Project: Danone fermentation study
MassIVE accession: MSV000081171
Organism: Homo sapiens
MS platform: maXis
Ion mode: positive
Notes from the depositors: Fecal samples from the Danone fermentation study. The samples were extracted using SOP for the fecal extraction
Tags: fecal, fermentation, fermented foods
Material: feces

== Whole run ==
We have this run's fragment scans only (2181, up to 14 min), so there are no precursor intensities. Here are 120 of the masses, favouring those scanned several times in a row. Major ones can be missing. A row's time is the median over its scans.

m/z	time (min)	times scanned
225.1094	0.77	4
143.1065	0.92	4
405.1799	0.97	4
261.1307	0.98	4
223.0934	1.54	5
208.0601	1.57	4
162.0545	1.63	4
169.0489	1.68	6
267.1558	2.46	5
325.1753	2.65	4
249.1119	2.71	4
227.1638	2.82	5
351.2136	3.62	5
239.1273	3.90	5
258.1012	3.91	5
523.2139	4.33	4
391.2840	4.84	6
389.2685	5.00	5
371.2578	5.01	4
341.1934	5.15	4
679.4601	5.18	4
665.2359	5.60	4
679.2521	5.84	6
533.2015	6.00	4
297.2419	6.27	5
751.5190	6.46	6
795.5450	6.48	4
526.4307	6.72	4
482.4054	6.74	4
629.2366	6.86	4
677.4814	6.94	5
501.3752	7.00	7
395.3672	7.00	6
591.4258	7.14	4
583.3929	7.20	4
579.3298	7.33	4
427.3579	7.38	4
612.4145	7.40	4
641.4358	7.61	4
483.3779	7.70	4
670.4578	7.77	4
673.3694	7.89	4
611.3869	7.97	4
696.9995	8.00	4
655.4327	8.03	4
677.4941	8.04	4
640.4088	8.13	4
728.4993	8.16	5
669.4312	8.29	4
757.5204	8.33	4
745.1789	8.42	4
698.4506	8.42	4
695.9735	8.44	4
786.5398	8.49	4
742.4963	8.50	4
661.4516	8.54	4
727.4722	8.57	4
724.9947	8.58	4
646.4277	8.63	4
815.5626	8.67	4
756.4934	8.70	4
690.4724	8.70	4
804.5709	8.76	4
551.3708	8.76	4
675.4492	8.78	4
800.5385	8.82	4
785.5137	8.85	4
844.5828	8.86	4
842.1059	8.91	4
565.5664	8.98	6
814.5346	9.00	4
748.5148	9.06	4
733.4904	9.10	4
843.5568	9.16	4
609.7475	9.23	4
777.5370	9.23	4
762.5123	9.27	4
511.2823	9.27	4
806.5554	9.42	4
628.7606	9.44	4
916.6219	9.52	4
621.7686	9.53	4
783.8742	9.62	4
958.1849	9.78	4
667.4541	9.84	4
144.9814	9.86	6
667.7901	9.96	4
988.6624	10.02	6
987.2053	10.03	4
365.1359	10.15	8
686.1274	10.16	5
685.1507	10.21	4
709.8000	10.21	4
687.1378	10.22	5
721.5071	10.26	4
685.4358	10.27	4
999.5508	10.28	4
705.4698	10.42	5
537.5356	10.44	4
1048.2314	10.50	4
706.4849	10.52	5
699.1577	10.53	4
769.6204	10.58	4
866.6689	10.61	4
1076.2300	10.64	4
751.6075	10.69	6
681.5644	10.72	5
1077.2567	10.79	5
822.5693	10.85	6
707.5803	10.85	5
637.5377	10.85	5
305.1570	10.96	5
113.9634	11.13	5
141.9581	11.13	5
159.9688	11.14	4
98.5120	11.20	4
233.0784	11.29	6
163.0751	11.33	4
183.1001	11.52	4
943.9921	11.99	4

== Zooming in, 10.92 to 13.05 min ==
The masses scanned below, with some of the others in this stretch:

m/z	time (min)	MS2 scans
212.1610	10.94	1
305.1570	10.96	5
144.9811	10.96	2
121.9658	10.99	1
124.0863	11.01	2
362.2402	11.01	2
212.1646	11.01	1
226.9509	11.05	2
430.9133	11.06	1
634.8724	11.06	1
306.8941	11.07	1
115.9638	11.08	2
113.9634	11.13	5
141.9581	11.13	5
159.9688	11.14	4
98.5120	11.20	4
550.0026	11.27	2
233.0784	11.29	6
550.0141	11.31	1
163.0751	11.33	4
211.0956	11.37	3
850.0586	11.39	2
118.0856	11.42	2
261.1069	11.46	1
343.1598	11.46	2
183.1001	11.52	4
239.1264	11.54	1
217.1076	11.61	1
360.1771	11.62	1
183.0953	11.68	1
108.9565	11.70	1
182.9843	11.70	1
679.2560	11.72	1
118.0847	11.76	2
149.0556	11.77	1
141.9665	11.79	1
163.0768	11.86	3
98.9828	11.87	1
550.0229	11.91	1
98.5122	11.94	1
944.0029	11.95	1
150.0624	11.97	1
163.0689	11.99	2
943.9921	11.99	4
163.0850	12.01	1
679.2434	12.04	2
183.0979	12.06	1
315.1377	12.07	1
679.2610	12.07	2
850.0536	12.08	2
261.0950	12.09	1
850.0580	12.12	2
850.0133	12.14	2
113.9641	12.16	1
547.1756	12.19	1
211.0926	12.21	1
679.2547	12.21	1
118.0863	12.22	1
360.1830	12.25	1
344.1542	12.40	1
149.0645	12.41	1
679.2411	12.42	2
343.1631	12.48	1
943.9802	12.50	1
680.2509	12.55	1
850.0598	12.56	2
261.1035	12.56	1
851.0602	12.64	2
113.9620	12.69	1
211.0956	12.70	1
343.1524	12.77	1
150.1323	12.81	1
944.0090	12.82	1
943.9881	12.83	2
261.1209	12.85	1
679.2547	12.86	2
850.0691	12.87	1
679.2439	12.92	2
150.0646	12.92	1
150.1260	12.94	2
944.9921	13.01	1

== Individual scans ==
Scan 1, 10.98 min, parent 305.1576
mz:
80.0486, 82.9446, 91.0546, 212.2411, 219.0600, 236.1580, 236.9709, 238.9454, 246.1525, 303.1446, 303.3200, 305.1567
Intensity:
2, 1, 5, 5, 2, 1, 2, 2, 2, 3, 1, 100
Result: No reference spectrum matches. No formula scored well. By mass alone: 91.0546 C7H7+, 80.0486 C5H6N+.

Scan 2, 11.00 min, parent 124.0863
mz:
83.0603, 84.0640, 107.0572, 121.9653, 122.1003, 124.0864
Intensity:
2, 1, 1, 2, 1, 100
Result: Tentative composition C6H10N3+.

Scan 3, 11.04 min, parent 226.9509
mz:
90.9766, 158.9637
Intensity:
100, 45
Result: Likely salt cluster ion. Estimated probability 0.97.

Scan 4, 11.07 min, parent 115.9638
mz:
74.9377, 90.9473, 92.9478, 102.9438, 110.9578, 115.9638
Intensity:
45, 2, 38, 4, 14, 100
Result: Likely inorganic or metal-containing ion. Estimated probability 0.80.

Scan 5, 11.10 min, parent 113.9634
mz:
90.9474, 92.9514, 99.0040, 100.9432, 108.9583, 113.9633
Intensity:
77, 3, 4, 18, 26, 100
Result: Likely inorganic or metal-containing ion. Estimated probability 0.80.

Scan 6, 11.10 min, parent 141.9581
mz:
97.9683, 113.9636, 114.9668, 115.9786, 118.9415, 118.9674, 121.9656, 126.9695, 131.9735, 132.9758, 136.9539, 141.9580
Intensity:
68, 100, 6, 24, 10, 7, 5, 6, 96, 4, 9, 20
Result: Likely inorganic or metal-containing ion. Estimated probability 0.80.

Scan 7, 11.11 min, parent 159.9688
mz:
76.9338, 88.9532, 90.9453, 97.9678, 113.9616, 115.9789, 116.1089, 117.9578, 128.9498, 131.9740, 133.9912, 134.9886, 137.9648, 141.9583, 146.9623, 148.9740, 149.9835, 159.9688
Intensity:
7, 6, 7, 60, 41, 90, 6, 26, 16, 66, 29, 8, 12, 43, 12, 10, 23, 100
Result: Likely inorganic or metal-containing ion. Estimated probability 0.80.

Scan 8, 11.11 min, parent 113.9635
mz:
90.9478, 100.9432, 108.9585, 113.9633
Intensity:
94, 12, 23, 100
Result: Likely inorganic or metal-containing ion. Estimated probability 0.80.

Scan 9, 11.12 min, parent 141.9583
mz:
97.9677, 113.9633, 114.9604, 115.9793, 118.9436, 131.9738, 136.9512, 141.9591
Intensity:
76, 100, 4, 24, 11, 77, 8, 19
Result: Likely inorganic or metal-containing ion. Estimated probability 0.80.

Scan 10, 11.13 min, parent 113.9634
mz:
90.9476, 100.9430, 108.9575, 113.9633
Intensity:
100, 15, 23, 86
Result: Likely inorganic or metal-containing ion. Estimated probability 0.80.

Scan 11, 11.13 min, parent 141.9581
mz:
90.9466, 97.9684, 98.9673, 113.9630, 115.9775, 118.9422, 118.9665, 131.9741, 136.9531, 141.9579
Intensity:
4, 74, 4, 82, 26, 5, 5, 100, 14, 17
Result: Likely inorganic or metal-containing ion. Estimated probability 0.80.

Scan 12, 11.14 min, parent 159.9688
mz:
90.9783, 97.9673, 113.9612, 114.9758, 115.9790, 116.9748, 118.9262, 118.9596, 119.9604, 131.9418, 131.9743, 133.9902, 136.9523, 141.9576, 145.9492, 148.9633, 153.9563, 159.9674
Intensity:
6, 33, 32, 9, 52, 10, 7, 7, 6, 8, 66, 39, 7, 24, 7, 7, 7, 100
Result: Likely inorganic or metal-containing ion. Estimated probability 0.80.

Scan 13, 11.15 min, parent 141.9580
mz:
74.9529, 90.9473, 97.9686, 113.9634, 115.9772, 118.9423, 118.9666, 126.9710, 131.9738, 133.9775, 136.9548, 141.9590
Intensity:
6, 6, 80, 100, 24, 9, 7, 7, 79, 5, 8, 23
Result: Likely inorganic or metal-containing ion. Estimated probability 0.80.

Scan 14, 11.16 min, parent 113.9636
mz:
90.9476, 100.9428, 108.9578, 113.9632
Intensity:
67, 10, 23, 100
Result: Reads as iron adduct ion (FeC2H4NO+). Estimated probability 0.96.

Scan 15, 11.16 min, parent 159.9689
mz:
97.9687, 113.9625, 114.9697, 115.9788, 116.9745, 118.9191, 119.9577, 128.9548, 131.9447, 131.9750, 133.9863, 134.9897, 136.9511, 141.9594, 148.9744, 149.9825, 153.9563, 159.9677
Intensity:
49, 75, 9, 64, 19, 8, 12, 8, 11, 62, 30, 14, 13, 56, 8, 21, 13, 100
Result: Likely inorganic or metal-containing ion. Estimated probability 0.80.

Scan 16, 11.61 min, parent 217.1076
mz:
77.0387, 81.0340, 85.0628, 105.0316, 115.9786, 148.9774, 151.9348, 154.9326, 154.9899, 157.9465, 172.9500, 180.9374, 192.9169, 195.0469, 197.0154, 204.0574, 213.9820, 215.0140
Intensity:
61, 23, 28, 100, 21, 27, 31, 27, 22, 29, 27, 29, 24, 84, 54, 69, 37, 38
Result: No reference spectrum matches. No formula scored well. By mass alone: 81.0340 C5H5O+.

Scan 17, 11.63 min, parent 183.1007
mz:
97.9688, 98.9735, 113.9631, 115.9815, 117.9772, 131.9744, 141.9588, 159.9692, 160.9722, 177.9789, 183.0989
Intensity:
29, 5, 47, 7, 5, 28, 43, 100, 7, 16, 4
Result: Likely inorganic or metal-containing ion. Estimated probability 0.80.

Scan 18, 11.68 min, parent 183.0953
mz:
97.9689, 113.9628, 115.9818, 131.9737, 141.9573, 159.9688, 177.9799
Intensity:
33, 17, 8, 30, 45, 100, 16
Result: Likely inorganic or metal-containing ion. Estimated probability 0.80.

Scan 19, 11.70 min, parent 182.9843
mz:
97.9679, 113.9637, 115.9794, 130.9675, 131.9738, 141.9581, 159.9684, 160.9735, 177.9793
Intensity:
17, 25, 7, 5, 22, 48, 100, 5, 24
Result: Likely inorganic or metal-containing ion. Estimated probability 0.80.

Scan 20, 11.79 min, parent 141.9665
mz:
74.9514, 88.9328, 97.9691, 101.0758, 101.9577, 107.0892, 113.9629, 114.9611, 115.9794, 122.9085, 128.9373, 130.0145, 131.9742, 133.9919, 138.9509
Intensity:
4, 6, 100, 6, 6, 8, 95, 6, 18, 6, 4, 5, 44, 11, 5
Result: Likely inorganic or metal-containing ion. Estimated probability 0.80.

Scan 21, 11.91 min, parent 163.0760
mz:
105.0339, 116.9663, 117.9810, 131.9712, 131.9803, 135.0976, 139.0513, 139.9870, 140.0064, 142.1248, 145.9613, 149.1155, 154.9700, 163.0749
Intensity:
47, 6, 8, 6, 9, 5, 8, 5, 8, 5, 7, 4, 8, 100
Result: Composition C10H11O2+; not identified further. This scan alone may not settle the call.

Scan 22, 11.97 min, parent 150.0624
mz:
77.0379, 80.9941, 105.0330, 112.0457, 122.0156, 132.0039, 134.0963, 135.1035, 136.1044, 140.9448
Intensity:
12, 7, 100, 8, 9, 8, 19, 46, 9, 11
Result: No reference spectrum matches. No formula scored well.

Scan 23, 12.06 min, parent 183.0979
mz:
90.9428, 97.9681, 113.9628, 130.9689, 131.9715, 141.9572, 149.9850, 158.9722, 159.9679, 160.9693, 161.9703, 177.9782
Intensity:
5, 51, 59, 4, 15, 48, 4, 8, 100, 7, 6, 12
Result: Likely inorganic or metal-containing ion. Estimated probability 0.80.

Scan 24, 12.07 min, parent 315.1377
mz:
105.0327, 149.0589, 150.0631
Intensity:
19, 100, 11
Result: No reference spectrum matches. Formula candidates: C14H23N2O4S+ 0.12.

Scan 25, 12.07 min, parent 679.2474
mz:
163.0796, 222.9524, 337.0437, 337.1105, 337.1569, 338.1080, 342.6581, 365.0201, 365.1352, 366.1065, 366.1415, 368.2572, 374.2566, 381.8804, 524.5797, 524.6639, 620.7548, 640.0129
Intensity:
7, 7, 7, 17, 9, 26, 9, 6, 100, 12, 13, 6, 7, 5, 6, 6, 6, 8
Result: Tentative composition C35H35N8O5S+. This scan alone may not settle the call. Estimated probability 0.70.
Ranked candidates for C35H34N8O5S [M+H]+: [C-]#[N+]C(=Cc1cc2c(s1)-c1ccc(N(C)CCOC(=O)NCc3ccc(COc4nc(N)nc5nc[nH]c45)cc3)cc1C2(C)C)C(=O)OC, p=0.21 | COC(=O)C(C#N)=Cc1cc2c(s1)-c1ccc(N(C)CCOC(=O)NCc3ccc(COc4nc(N)nc5nc[nH]c45)cc3)cc1C2(C)C, p=0.08 | not listed, p=0.71

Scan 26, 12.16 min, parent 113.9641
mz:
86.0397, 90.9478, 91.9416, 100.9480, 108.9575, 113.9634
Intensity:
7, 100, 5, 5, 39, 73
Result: Reads as iron adduct ion (FeC2H4NO+). Estimated probability 0.96.

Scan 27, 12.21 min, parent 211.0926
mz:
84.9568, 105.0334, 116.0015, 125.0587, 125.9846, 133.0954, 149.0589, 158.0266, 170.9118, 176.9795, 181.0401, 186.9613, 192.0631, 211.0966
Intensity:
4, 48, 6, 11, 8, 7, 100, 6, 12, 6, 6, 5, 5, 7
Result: Tentative composition C9H16NaO4+. This scan alone may not settle the call.

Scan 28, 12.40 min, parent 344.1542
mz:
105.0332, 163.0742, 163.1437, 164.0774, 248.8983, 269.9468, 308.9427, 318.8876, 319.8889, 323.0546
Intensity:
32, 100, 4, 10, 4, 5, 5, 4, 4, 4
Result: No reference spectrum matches. Formula candidates: C12H26NO10+ 0.31.

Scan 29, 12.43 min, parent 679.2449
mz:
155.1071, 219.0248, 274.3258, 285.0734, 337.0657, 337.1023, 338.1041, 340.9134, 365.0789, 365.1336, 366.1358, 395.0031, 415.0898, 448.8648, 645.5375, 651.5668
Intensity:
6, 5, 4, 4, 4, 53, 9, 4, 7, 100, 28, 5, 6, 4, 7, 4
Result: Likely formula C35H34N8O5S ([M+H]+, ion C35H35N8O5S+). This scan alone may not settle the call. Estimated probability 0.75.
Ranked candidates for C35H34N8O5S [M+H]+: [C-]#[N+]C(=Cc1cc2c(s1)-c1ccc(N(C)CCOC(=O)NCc3ccc(COc4nc(N)nc5nc[nH]c45)cc3)cc1C2(C)C)C(=O)OC, p=0.21 | COC(=O)C(C#N)=Cc1cc2c(s1)-c1ccc(N(C)CCOC(=O)NCc3ccc(COc4nc(N)nc5nc[nH]c45)cc3)cc1C2(C)C, p=0.09 | not listed, p=0.70
Annotated peaks: 155.1071 C9H15O2+

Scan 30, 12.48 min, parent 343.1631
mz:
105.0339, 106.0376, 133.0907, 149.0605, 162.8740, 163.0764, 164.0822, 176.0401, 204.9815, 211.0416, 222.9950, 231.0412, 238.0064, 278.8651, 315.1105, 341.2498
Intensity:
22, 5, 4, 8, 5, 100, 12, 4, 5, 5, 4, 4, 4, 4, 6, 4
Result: Tentative composition C19H23N2O4+. This scan alone may not settle the call.

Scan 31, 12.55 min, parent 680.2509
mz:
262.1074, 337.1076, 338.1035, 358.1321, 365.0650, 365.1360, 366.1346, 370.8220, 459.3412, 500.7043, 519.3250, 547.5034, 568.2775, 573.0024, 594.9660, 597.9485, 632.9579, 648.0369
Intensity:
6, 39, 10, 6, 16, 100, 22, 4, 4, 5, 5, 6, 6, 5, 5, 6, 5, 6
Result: Tentative composition C35H35N8O5S+. The selected precursor is its M+1 isotope peak. Estimated probability 0.56.

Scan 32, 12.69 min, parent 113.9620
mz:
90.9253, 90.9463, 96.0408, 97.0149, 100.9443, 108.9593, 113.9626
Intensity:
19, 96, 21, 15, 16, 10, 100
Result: Likely inorganic or metal-containing ion. This scan alone may not settle the call. Estimated probability 0.60.

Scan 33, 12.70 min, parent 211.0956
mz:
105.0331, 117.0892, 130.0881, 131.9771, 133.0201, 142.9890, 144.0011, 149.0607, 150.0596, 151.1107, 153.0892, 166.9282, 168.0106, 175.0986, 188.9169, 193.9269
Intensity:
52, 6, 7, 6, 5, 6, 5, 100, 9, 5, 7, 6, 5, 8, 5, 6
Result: Composition C11H15O4+; not identified further. This scan alone may not settle the call.

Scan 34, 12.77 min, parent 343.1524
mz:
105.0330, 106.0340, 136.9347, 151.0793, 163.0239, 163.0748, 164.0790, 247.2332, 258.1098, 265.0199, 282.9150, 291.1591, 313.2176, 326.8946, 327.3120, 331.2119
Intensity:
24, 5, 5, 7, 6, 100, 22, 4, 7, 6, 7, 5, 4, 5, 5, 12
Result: [M+H]+ of C20H22O5, probably Di(propylene glycol) dibenzoate, CC(COCC(C)OC(=O)c1ccccc1)OC(=O)c1ccccc1. This scan alone may not settle the call. Estimated probability 0.76.
Ranked candidates for C20H22O5 [M+H]+: Di(propylene glycol) dibenzoate, CC(COCC(C)OC(=O)c1ccccc1)OC(=O)c1ccccc1, p=0.76 | 2-(2-benzoyloxypropoxy)propyl benzoate, CC(COC(=O)c1ccccc1)OCC(C)OC(=O)c1ccccc1, p=0.04 | not listed, p=0.20
Annotated peaks: 105.0330 C7H5O+ benzoyl | 163.0748 C10H11O2+ (piece *CC(C)OC(=O)c1ccccc1)

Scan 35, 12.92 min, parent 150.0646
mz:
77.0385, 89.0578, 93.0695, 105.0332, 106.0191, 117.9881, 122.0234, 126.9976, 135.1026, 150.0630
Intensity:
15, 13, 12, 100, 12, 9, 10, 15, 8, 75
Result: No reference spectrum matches. No formula scored well. By mass alone: 77.0385 C6H5+.

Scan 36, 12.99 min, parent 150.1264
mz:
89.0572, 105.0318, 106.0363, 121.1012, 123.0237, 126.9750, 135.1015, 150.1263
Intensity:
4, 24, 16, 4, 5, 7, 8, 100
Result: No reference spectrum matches. No formula scored well. By mass alone: 135.1015 C6H15O3+, 121.1012 C9H13+.

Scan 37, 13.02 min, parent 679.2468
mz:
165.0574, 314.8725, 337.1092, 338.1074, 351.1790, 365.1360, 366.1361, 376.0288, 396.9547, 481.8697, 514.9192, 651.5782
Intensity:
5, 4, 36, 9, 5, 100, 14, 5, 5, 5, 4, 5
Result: Tentative composition C35H35N8O5S+. This scan alone may not settle the call. Estimated probability 0.73.
Ranked candidates for C35H34N8O5S [M+H]+: [C-]#[N+]C(=Cc1cc2c(s1)-c1ccc(N(C)CCOC(=O)NCc3ccc(COc4nc(N)nc5nc[nH]c45)cc3)cc1C2(C)C)C(=O)OC, p=0.16 | COC(=O)C(C#N)=Cc1cc2c(s1)-c1ccc(N(C)CCOC(=O)NCc3ccc(COc4nc(N)nc5nc[nH]c45)cc3)cc1C2(C)C, p=0.08 | not listed, p=0.76
Annotated peaks: 165.0574 C6H13O3S+ | 338.1074 C17H16N5OS+

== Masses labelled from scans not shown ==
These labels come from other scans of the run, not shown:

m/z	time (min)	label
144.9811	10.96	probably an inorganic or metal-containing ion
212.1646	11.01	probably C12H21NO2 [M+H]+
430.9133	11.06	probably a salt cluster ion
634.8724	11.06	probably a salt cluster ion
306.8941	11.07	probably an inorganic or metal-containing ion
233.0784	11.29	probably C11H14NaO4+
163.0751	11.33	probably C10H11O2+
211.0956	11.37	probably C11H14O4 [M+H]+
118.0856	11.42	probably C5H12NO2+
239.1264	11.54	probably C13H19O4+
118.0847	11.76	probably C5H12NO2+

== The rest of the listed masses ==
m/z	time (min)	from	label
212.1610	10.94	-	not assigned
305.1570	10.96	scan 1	not assigned
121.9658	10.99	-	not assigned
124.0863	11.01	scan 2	tentatively C6H10N3+
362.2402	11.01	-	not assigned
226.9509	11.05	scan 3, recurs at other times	probably a salt cluster ion (perhaps background, or a peak's tail)
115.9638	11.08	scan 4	probably an inorganic or metal-containing ion
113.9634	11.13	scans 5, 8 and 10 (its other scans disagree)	probably an inorganic or metal-containing ion
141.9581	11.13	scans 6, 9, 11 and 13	probably an inorganic or metal-containing ion
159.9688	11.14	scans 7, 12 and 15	probably an inorganic or metal-containing ion
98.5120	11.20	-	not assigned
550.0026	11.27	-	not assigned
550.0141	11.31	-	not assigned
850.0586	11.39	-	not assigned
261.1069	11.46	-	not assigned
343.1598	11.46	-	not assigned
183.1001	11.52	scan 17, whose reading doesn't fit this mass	not assigned
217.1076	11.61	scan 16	not assigned
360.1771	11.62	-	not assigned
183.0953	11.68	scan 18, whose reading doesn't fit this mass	not assigned
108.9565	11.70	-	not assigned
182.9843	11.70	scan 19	probably an inorganic or metal-containing ion
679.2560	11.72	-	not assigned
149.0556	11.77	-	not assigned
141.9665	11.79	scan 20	probably an inorganic or metal-containing ion
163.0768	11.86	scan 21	probably C10H11O2+
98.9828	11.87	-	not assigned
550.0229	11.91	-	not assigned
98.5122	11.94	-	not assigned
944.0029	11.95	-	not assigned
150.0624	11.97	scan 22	not assigned
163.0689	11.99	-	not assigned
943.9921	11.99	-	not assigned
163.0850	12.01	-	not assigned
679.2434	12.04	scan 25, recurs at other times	tentatively C35H35N8O5S+ (perhaps background, or a peak's tail)
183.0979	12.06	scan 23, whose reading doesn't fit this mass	not assigned
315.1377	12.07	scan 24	not assigned
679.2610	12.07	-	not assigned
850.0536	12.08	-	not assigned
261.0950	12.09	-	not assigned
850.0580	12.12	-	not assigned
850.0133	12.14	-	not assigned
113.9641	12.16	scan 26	probably an iron adduct ion
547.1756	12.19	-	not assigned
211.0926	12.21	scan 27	tentatively C9H16NaO4+
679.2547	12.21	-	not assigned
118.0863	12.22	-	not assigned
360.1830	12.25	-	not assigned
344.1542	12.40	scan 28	not assigned
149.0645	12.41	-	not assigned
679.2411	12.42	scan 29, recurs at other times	probably C35H34N8O5S [M+H]+ (perhaps background, or a peak's tail)
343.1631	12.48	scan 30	tentatively C19H23N2O4+
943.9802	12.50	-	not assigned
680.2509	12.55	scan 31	perhaps an isotope peak of C35H35N8O5S+
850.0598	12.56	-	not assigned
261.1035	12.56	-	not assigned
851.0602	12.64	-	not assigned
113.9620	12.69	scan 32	probably an inorganic or metal-containing ion
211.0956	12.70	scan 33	probably C11H15O4+
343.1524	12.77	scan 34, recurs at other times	likely Di(propylene glycol) dibenzoate, C20H22O5 [M+H]+, usually a lab contaminant (perhaps background, or a peak's tail)
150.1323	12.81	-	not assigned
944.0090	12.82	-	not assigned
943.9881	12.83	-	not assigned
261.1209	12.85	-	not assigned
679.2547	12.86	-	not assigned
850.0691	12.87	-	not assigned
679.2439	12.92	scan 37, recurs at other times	tentatively C35H35N8O5S+ (perhaps background, or a peak's tail)
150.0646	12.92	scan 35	not assigned
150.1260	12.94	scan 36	not assigned
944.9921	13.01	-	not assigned